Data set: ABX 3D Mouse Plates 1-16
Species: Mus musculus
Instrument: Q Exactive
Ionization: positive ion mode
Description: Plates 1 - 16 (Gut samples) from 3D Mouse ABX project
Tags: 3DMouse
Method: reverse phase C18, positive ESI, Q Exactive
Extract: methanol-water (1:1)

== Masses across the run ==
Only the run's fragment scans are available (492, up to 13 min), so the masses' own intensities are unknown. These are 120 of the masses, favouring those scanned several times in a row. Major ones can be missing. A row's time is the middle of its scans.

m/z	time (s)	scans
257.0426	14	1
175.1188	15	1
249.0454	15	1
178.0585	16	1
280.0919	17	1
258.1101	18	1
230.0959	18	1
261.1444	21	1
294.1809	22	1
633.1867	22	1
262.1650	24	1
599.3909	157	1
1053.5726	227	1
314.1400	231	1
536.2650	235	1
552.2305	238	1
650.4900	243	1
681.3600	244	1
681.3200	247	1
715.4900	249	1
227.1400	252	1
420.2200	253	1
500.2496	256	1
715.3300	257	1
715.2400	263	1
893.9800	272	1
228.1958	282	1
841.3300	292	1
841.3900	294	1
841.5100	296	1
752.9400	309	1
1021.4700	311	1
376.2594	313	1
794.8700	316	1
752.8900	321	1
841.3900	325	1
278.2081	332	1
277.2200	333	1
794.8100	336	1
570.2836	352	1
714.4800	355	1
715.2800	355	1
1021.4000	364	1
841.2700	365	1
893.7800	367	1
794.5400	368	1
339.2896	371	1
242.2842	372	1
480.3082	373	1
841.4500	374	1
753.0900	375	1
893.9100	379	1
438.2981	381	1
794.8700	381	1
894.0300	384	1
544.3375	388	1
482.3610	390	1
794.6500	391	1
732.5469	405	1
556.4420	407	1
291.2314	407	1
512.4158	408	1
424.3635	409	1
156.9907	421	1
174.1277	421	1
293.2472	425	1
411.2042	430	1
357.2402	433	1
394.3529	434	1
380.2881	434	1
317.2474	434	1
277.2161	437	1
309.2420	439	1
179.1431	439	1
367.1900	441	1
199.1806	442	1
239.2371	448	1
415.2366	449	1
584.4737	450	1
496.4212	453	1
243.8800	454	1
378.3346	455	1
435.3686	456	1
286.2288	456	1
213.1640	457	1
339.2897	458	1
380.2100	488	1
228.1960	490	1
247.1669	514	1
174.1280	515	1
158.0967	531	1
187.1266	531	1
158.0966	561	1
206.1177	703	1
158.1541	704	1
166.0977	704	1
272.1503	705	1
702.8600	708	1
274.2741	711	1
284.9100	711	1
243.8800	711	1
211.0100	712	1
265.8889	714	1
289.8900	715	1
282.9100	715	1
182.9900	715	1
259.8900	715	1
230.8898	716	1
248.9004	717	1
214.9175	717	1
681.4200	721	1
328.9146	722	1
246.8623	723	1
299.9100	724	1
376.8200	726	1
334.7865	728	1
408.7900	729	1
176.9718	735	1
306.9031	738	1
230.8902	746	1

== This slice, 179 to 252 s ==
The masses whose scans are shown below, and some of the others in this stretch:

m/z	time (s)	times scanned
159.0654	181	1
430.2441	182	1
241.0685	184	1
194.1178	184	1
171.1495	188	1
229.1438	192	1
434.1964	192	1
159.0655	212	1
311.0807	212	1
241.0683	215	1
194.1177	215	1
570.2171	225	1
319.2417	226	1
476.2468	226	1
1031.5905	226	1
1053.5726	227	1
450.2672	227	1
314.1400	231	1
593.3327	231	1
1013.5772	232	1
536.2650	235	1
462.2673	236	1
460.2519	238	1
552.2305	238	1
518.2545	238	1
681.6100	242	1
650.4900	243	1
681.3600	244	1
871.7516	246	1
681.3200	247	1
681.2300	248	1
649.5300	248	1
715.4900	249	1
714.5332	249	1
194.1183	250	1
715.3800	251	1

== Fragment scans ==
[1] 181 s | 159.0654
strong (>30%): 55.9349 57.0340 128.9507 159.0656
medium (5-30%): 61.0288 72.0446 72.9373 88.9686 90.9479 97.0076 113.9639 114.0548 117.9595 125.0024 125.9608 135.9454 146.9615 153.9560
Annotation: Best ion formula, uncertain: C7H11O4+. May be an in-source fragment.

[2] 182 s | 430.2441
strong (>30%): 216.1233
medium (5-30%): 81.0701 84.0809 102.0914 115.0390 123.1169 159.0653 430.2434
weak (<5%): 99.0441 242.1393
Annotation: [M+H]+ of C21H35NO8, probably COC(=O)CCC(=O)OCCN1C(C)(C)CC(OC(=O)CCC(=O)OC)CC1(C)C. Likely class: Carboxylic acids and derivatives.
Peak formulas, by exact mass: 430.2434 C21H36NO8+ precursor; 242.1393 C12H20NO4+; 216.1233 C10H18NO4+; 159.0653 C7H11O4+; 123.1169 C9H15+; 115.0390 C5H7O3+; 102.0914 C5H12NO+; 99.0441 C5H7O2+; 84.0809 C5H10N+ tetrahydropyridinium (piperidine type); 81.0701 C6H9+
Structure candidates for C21H35NO8 [M+H]+, most likely first: COC(=O)CCC(=O)OCCN1C(C)(C)CC(OC(=O)CCC(=O)OC)CC1(C)C 0.78; something else 0.22

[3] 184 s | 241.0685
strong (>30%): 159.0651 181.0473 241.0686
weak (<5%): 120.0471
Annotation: [M+Na]+ of C9H14O6; best candidate, uncertain: triacetin, CC(=O)OCC(COC(C)=O)OC(C)=O.
Peak formulas, by exact mass: 241.0686 C9H14NaO6+ precursor; 181.0473 C7H10NaO4+ (loss of C2H4O2); 159.0651 C7H11O4+ (loss of C2H3NaO2)
Structure candidates for C9H14O6 [M+Na]+, most likely first: triacetin, CC(=O)OCC(COC(C)=O)OC(C)=O 0.58; dimethyl 3-acetyloxypentanedioate, COC(=O)CC(CC(=O)OC)OC(C)=O 0.05; something else 0.37

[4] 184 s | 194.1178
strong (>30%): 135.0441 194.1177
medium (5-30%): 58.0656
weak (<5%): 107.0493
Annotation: [M]+ of C11H16NO2; best candidate, uncertain: (4-carboxyphenyl)methyl-trimethylazanium, C[N+](C)(C)Cc1ccc(C(=O)O)cc1.
Peak formulas, by exact mass: 194.1177 C11H16NO2+ precursor; 135.0441 C8H7O2+ (loss of C3H9N); 107.0493 C7H7O+ (loss of C4H9NO); 58.0656 C3H8N+
Structure candidates for C11H16NO2 [M]+, most likely first: (4-carboxyphenyl)methyl-trimethylazanium, C[N+](C)(C)Cc1ccc(C(=O)O)cc1 0.58; (3-carboxyphenyl)methyl-trimethylazanium, C[N+](C)(C)Cc1cccc(C(=O)O)c1 0.06; something else 0.36

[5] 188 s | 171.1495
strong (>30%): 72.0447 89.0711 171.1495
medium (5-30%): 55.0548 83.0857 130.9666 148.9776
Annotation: C9H19N2O+; most likely C9H18N2O as [M+H]+. No structure assigned.
Peak formulas, by exact mass: 171.1495 C9H19N2O+ precursor; 89.0711 C3H9N2O+ (loss of C6H10); 83.0857 C6H11+ (loss of C3H8N2O); 72.0447 C3H6NO+ (loss of C6H13N); 55.0548 C4H7+
Structure candidates for C9H18N2O [M+H]+, most likely first: 3-Cyclohexyl-1,1-dimethylurea, CN(C)C(=O)NC1CCCCC1 0.28; something else 0.72

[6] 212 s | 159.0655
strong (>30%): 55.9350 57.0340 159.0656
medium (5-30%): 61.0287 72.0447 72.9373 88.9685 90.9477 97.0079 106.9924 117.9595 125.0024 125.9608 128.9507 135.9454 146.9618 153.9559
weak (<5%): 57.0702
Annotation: Best ion formula, uncertain: C7H11O4+. May be an in-source fragment.

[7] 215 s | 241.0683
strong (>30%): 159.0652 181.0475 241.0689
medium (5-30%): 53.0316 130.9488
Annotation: [M+Na]+ of C9H14O6; a weak lead is triacetin, CC(=O)OCC(COC(C)=O)OC(C)=O or something close to it.
Peak formulas, by exact mass: 241.0689 C9H14NaO6+ precursor; 181.0475 C7H10NaO4+ (loss of C2H4O2); 159.0652 C7H11O4+ (loss of C2H3NaO2)
Structure candidates for C9H14O6 [M+Na]+, most likely first: triacetin, CC(=O)OCC(COC(C)=O)OC(C)=O 0.44; dimethyl 3-acetyloxypentanedioate, COC(=O)CC(CC(=O)OC)OC(C)=O 0.06; something else 0.50

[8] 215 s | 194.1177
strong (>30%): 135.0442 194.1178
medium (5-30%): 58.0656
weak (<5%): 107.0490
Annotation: [M]+ of C11H16NO2; best candidate, uncertain: (4-carboxyphenyl)methyl-trimethylazanium, C[N+](C)(C)Cc1ccc(C(=O)O)cc1.
Peak formulas, by exact mass: 194.1178 C11H16NO2+ precursor; 135.0442 C8H7O2+ (loss of C3H9N); 107.0490 C7H7O+ (loss of C4H9NO); 58.0656 C3H8N+
Structure candidates for C11H16NO2 [M]+, most likely first: (4-carboxyphenyl)methyl-trimethylazanium, C[N+](C)(C)Cc1ccc(C(=O)O)cc1 0.58; (3-carboxyphenyl)methyl-trimethylazanium, C[N+](C)(C)Cc1cccc(C(=O)O)c1 0.06; something else 0.36

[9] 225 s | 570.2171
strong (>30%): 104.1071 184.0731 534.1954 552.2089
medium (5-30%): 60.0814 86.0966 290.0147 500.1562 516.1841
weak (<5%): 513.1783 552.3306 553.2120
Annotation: Mass differences fit 2 H2O to 534.1954. Formula candidates: C26H36NO13+, score 0.88. If C26H36NO13+: fragments: 552.2089 C26H34NO12+, 534.1954 C26H32NO11+, 500.1562 C25H26NO10+, 290.0147 C9H8NO10+, 104.1071 C5H14NO+, 86.0966 C5H12N+, 60.0814 C3H10N+.

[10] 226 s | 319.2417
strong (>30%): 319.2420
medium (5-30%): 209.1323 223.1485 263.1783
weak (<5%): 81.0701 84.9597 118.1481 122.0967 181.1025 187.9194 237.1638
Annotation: Best ion formula, uncertain: C24H31+.
Peak formulas, by exact mass: 319.2420 C24H31+ precursor; 237.1638 C18H21+ (loss of C6H10); 223.1485 C17H19+ (loss of C7H12); 209.1323 C16H17+; 81.0701 C6H9+

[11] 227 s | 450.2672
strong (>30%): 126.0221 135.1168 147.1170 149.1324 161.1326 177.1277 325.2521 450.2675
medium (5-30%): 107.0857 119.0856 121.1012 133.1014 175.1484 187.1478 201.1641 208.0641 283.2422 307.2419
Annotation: [M+H-2H2O]+ of C25H43NO6S; a weak lead is CC(CC(=O)NCCS(=O)(=O)O)C1CCC2C3C(O)CC4CC(O)CCC4(C)C3CCC12C or something close to it. Likely class: Steroids and steroid derivatives.
Peak formulas, by exact mass: 450.2675 C25H40NO4S+ precursor; 325.2521 C23H33O+; 307.2419 C23H31+; 283.2422 C21H31+; 208.0641 C7H14NO4S+; 201.1641 C15H21+; 187.1478 C14H19+; 177.1277 C12H17O+; 175.1484 C13H19+; 161.1326 C12H17+; 149.1324 C11H17+; 147.1170 C11H15+; 135.1168 C10H15+; 133.1014 C10H13+; 126.0221 C2H8NO3S+; 121.1012 C9H13+; 119.0856 C9H11+; 107.0857 C8H11+

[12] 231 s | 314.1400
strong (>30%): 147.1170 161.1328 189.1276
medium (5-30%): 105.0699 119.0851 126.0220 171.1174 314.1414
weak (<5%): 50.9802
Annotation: Best ion formula, uncertain: C15H24NO4S+.
Peak formulas, by exact mass: 314.1414 C15H24NO4S+ precursor; 189.1276 C13H17O+; 171.1174 C13H15+; 161.1328 C12H17+; 147.1170 C11H15+; 126.0220 C2H8NO3S+; 119.0851 C9H11+; 105.0699 C8H9+

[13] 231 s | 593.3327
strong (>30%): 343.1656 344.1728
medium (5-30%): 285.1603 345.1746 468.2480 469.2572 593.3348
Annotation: C33H45N4O6+; most likely C33H44N4O6 as [M+H]+. No structure assigned. Likely class: Tetrapyrroles and derivatives.
Peak formulas, by exact mass: 593.3348 C33H45N4O6+ precursor; 468.2480 C26H34N3O5+; 344.1728 C19H24N2O4+•; 343.1656 C19H23N2O4+; 285.1603 C17H21N2O2+
Structure candidates for C33H44N4O6 [M+H]+, most likely first: CCC1=C(C)C(Cc2[nH]c(C=C3N=C(CC4NC(=O)C(C)C4CC)C(C)=C3CCC(=O)O)c(CCC(=O)O)c2C)NC1=O (in silico) 0.16; something else 0.84

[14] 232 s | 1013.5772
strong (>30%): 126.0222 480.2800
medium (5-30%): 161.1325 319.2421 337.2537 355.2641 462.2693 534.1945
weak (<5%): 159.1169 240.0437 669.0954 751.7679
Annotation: Best ion formula, uncertain: C52H89N2O13S2+. This ion alone may not settle the call.
Peak formulas, by exact mass: 355.2641 C24H35O2+; 161.1325 C12H17+; 159.1169 C12H15+; 126.0222 C2H8NO3S+

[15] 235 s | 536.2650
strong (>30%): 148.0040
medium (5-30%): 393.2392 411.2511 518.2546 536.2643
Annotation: [M+Na]+ of C26H43NO7S; a weak lead is CC(CCC(=O)NCCS(=O)(=O)O)C1CCC2C3C(O)CC4CC(O)CCC4(C)C3CC(=O)C12C or something close to it. Likely class: Steroids and steroid derivatives.
Peak formulas, by exact mass: 536.2643 C26H43NNaO7S+ precursor; 518.2546 C26H41NNaO6S+ (loss of H2O); 411.2511 C24H36NaO4+

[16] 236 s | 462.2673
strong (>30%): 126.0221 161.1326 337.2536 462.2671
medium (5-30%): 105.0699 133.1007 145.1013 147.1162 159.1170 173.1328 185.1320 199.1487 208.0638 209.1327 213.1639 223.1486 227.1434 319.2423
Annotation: Best ion formula, uncertain: C26H40NO4S+.
Peak formulas, by exact mass: 462.2671 C26H40NO4S+ precursor; 337.2536 C24H33O+; 319.2423 C24H31+; 227.1434 C16H19O+; 223.1486 C17H19+; 213.1639 C16H21+; 209.1327 C16H17+; 208.0638 C7H14NO4S+; 199.1487 C15H19+; 185.1320 C14H17+; 173.1328 C13H17+; 161.1326 C12H17+; 159.1170 C12H15+; 147.1162 C11H15+; 145.1013 C11H13+; 133.1007 C10H13+; 126.0221 C2H8NO3S+; 105.0699 C8H9+

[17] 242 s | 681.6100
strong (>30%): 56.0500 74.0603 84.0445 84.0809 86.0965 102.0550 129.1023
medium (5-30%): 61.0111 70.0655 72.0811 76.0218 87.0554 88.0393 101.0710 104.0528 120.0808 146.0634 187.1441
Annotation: Low-mass fragments fit 129.1023 C6H13N2O+, 120.0808 C8H10N+, 102.0550 C4H8NO2+, 101.0710 C4H9N2O+, 88.0393 C3H6NO2+, 87.0554 C3H7N2O+, 86.0965 C5H12N+, 84.0809 C5H10N+, 84.0445 C4H6NO+, 74.0603 C3H8NO+, 72.0811 C4H10N+, 70.0655 C4H8N+, 56.0500 C3H6N+. Commonly read as 120.0808 (phenylalanine immonium), 86.0965 (leucine or isoleucine immonium), 84.0809 (lysine or pipecolate immonium), though other structures fit.

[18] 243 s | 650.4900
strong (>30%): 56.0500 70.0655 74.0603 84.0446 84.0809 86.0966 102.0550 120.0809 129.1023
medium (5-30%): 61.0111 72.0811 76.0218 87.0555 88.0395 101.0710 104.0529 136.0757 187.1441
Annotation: Low-mass fragments fit 136.0757 C8H10NO+, 129.1023 C6H13N2O+, 120.0809 C8H10N+, 102.0550 C4H8NO2+, 101.0710 C4H9N2O+, 88.0395 C3H6NO2+, 87.0555 C3H7N2O+, 86.0966 C5H12N+, 84.0809 C5H10N+, 84.0446 C4H6NO+, 74.0603 C3H8NO+, 72.0811 C4H10N+, 70.0655 C4H8N+, 56.0500 C3H6N+. Commonly read as 120.0809 (phenylalanine immonium), 86.0966 (leucine or isoleucine immonium), 84.0809 (lysine or pipecolate immonium), though other structures fit.

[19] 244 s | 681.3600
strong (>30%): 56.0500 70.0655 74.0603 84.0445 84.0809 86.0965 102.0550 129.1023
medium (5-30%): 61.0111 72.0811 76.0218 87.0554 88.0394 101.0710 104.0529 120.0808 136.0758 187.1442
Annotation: Low-mass fragments fit 136.0758 C8H10NO+, 129.1023 C6H13N2O+, 120.0808 C8H10N+, 102.0550 C4H8NO2+, 101.0710 C4H9N2O+, 88.0394 C3H6NO2+, 87.0554 C3H7N2O+, 86.0965 C5H12N+, 84.0809 C5H10N+, 84.0445 C4H6NO+, 74.0603 C3H8NO+, 72.0811 C4H10N+, 70.0655 C4H8N+, 56.0500 C3H6N+. Commonly read as 120.0808 (phenylalanine immonium), 86.0965 (leucine or isoleucine immonium), 84.0809 (lysine or pipecolate immonium), though other structures fit.

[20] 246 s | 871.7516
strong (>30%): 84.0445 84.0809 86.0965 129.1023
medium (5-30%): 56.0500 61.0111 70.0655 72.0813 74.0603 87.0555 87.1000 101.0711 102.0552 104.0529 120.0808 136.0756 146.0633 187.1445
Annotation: Low-mass fragments fit 136.0756 C8H10NO+, 129.1023 C6H13N2O+, 120.0808 C8H10N+, 102.0552 C4H8NO2+, 101.0711 C4H9N2O+, 87.0555 C3H7N2O+, 86.0965 C5H12N+, 84.0809 C5H10N+, 84.0445 C4H6NO+, 74.0603 C3H8NO+, 72.0813 C4H10N+, 70.0655 C4H8N+, 56.0500 C3H6N+. Commonly read as 120.0808 (phenylalanine immonium), 86.0965 (leucine or isoleucine immonium), 84.0809 (lysine or pipecolate immonium), though other structures fit.

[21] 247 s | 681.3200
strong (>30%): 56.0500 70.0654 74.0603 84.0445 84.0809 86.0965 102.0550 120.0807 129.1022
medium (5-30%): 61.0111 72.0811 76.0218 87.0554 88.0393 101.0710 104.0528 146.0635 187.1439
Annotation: Low-mass fragments fit 129.1022 C6H13N2O+, 120.0807 C8H10N+, 102.0550 C4H8NO2+, 101.0710 C4H9N2O+, 88.0393 C3H6NO2+, 87.0554 C3H7N2O+, 86.0965 C5H12N+, 84.0809 C5H10N+, 84.0445 C4H6NO+, 74.0603 C3H8NO+, 72.0811 C4H10N+, 70.0654 C4H8N+, 56.0500 C3H6N+. Commonly read as 120.0807 (phenylalanine immonium), 86.0965 (leucine or isoleucine immonium), 84.0809 (lysine or pipecolate immonium), though other structures fit. Formula candidates: C37H49N2O8S+, score 0.14.

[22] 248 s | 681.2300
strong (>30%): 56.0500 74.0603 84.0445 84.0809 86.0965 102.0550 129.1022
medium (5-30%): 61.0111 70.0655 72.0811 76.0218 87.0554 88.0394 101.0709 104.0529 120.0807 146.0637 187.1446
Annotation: Low-mass fragments fit 129.1022 C6H13N2O+, 120.0807 C8H10N+, 102.0550 C4H8NO2+, 101.0709 C4H9N2O+, 88.0394 C3H6NO2+, 87.0554 C3H7N2O+, 86.0965 C5H12N+, 84.0809 C5H10N+, 84.0445 C4H6NO+, 74.0603 C3H8NO+, 72.0811 C4H10N+, 70.0655 C4H8N+, 56.0500 C3H6N+. Commonly read as 120.0807 (phenylalanine immonium), 86.0965 (leucine or isoleucine immonium), 84.0809 (lysine or pipecolate immonium), though other structures fit. Formula candidates: C26H41N4O15S+, score 0.14.

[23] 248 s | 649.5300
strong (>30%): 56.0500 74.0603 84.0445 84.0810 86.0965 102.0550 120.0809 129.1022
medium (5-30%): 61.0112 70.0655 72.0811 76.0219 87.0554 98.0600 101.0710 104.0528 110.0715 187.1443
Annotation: Formula candidates: C42H69N2O3+, score 0.52. If right, neutral C42H68N2O3, [M+H]+. If C42H69N2O3+: assigned product ions: 187.1443 C9H19N2O2+, 129.1022 C6H13N2O+, 120.0809 C8H10N+, 102.0550 C4H8NO2+, 101.0710 C4H9N2O+, 98.0600 C5H8NO+, 87.0554 C3H7N2O+, 86.0965 C5H12N+, 84.0810 C5H10N+, 84.0445 C4H6NO+, 74.0603 C3H8NO+, 72.0811 C4H10N+, 70.0655 C4H8N+, 56.0500 C3H6N+.

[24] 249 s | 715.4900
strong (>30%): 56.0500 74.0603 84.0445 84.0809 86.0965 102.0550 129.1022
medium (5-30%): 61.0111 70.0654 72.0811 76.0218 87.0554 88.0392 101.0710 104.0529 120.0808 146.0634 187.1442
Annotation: Low-mass fragments fit 129.1022 C6H13N2O+, 120.0808 C8H10N+, 102.0550 C4H8NO2+, 101.0710 C4H9N2O+, 88.0392 C3H6NO2+, 87.0554 C3H7N2O+, 86.0965 C5H12N+, 84.0809 C5H10N+, 84.0445 C4H6NO+, 74.0603 C3H8NO+, 72.0811 C4H10N+, 70.0654 C4H8N+, 56.0500 C3H6N+. Commonly read as 120.0808 (phenylalanine immonium), 86.0965 (leucine or isoleucine immonium), 84.0809 (lysine or pipecolate immonium), though other structures fit.

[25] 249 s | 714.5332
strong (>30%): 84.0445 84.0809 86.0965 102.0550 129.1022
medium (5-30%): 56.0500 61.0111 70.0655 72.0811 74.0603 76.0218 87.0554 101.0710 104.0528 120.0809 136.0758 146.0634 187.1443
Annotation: Low-mass fragments fit 136.0758 C8H10NO+, 129.1022 C6H13N2O+, 120.0809 C8H10N+, 102.0550 C4H8NO2+, 101.0710 C4H9N2O+, 87.0554 C3H7N2O+, 86.0965 C5H12N+, 84.0809 C5H10N+, 84.0445 C4H6NO+, 74.0603 C3H8NO+, 72.0811 C4H10N+, 70.0655 C4H8N+, 56.0500 C3H6N+. Commonly read as 120.0809 (phenylalanine immonium), 86.0965 (leucine or isoleucine immonium), 84.0809 (lysine or pipecolate immonium), though other structures fit.

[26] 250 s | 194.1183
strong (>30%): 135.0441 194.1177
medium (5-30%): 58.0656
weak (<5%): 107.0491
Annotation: [M]+ of C11H16NO2; best candidate, uncertain: (4-carboxyphenyl)methyl-trimethylazanium, C[N+](C)(C)Cc1ccc(C(=O)O)cc1.
Peak formulas, by exact mass: 194.1177 C11H16NO2+ precursor; 135.0441 C8H7O2+ (loss of C3H9N); 107.0491 C7H7O+ (loss of C4H9NO); 58.0656 C3H8N+
Structure candidates for C11H16NO2 [M]+, most likely first: (4-carboxyphenyl)methyl-trimethylazanium, C[N+](C)(C)Cc1ccc(C(=O)O)cc1 0.58; (3-carboxyphenyl)methyl-trimethylazanium, C[N+](C)(C)Cc1cccc(C(=O)O)c1 0.06; something else 0.36

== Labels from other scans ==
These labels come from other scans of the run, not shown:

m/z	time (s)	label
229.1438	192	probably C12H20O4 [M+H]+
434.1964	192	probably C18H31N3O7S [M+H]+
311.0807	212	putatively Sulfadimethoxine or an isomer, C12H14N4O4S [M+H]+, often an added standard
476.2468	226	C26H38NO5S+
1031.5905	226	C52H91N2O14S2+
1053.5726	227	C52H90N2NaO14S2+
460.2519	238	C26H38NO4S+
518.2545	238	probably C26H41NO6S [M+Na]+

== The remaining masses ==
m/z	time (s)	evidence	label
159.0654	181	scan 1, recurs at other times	tentatively C7H11O4+ (perhaps background, or a peak's tail)
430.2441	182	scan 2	likely COC(=O)CCC(=O)OCCN1C(C)(C)CC(OC(=O)CCC(=O)OC)CC1(C)C, C21H35NO8 [M+H]+, usually a lab contaminant
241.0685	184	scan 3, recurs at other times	tentatively triacetin, C9H14O6 [M+Na]+ (perhaps background, or a peak's tail)
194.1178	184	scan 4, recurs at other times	tentatively (4-carboxyphenyl)methyl-trimethylazanium, C11H16NO2 [M]+, usually a lab contaminant (perhaps background, or a peak's tail)
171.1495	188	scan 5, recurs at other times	probably C9H18N2O [M+H]+ (perhaps background, or a peak's tail)
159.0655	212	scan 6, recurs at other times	tentatively C7H11O4+ (perhaps background, or a peak's tail)
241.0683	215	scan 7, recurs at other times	tentatively triacetin or an isomer, C9H14O6 [M+Na]+ (perhaps background, or a peak's tail)
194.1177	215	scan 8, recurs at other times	tentatively (4-carboxyphenyl)methyl-trimethylazanium, C11H16NO2 [M]+, usually a lab contaminant (perhaps background, or a peak's tail)
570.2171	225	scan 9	unlabelled
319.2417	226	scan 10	tentatively C24H31+
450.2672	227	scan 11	tentatively CC(CC(=O)NCCS(=O)(=O)O)C1CCC2C3C(O)CC4CC(O)CCC4(C)C3CCC12C or an isomer, C25H43NO6S [M+H-2H2O]+
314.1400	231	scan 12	tentatively C15H24NO4S+
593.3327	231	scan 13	probably C33H44N4O6 [M+H]+
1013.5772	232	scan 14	tentatively C52H89N2O13S2+
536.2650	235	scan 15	tentatively CC(CCC(=O)NCCS(=O)(=O)O)C1CCC2C3C(O)CC4CC(O)CCC4(C)C3CC(=O)C12C or an isomer, C26H43NO7S [M+Na]+
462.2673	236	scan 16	tentatively C26H40NO4S+
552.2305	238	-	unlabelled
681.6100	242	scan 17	unlabelled
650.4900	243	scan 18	unlabelled
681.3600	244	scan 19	unlabelled
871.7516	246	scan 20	unlabelled
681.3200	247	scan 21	unlabelled
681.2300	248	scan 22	unlabelled
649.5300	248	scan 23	unlabelled
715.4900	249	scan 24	unlabelled
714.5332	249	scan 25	unlabelled
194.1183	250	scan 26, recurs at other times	tentatively (4-carboxyphenyl)methyl-trimethylazanium, C11H16NO2 [M]+, usually a lab contaminant (perhaps background, or a peak's tail)
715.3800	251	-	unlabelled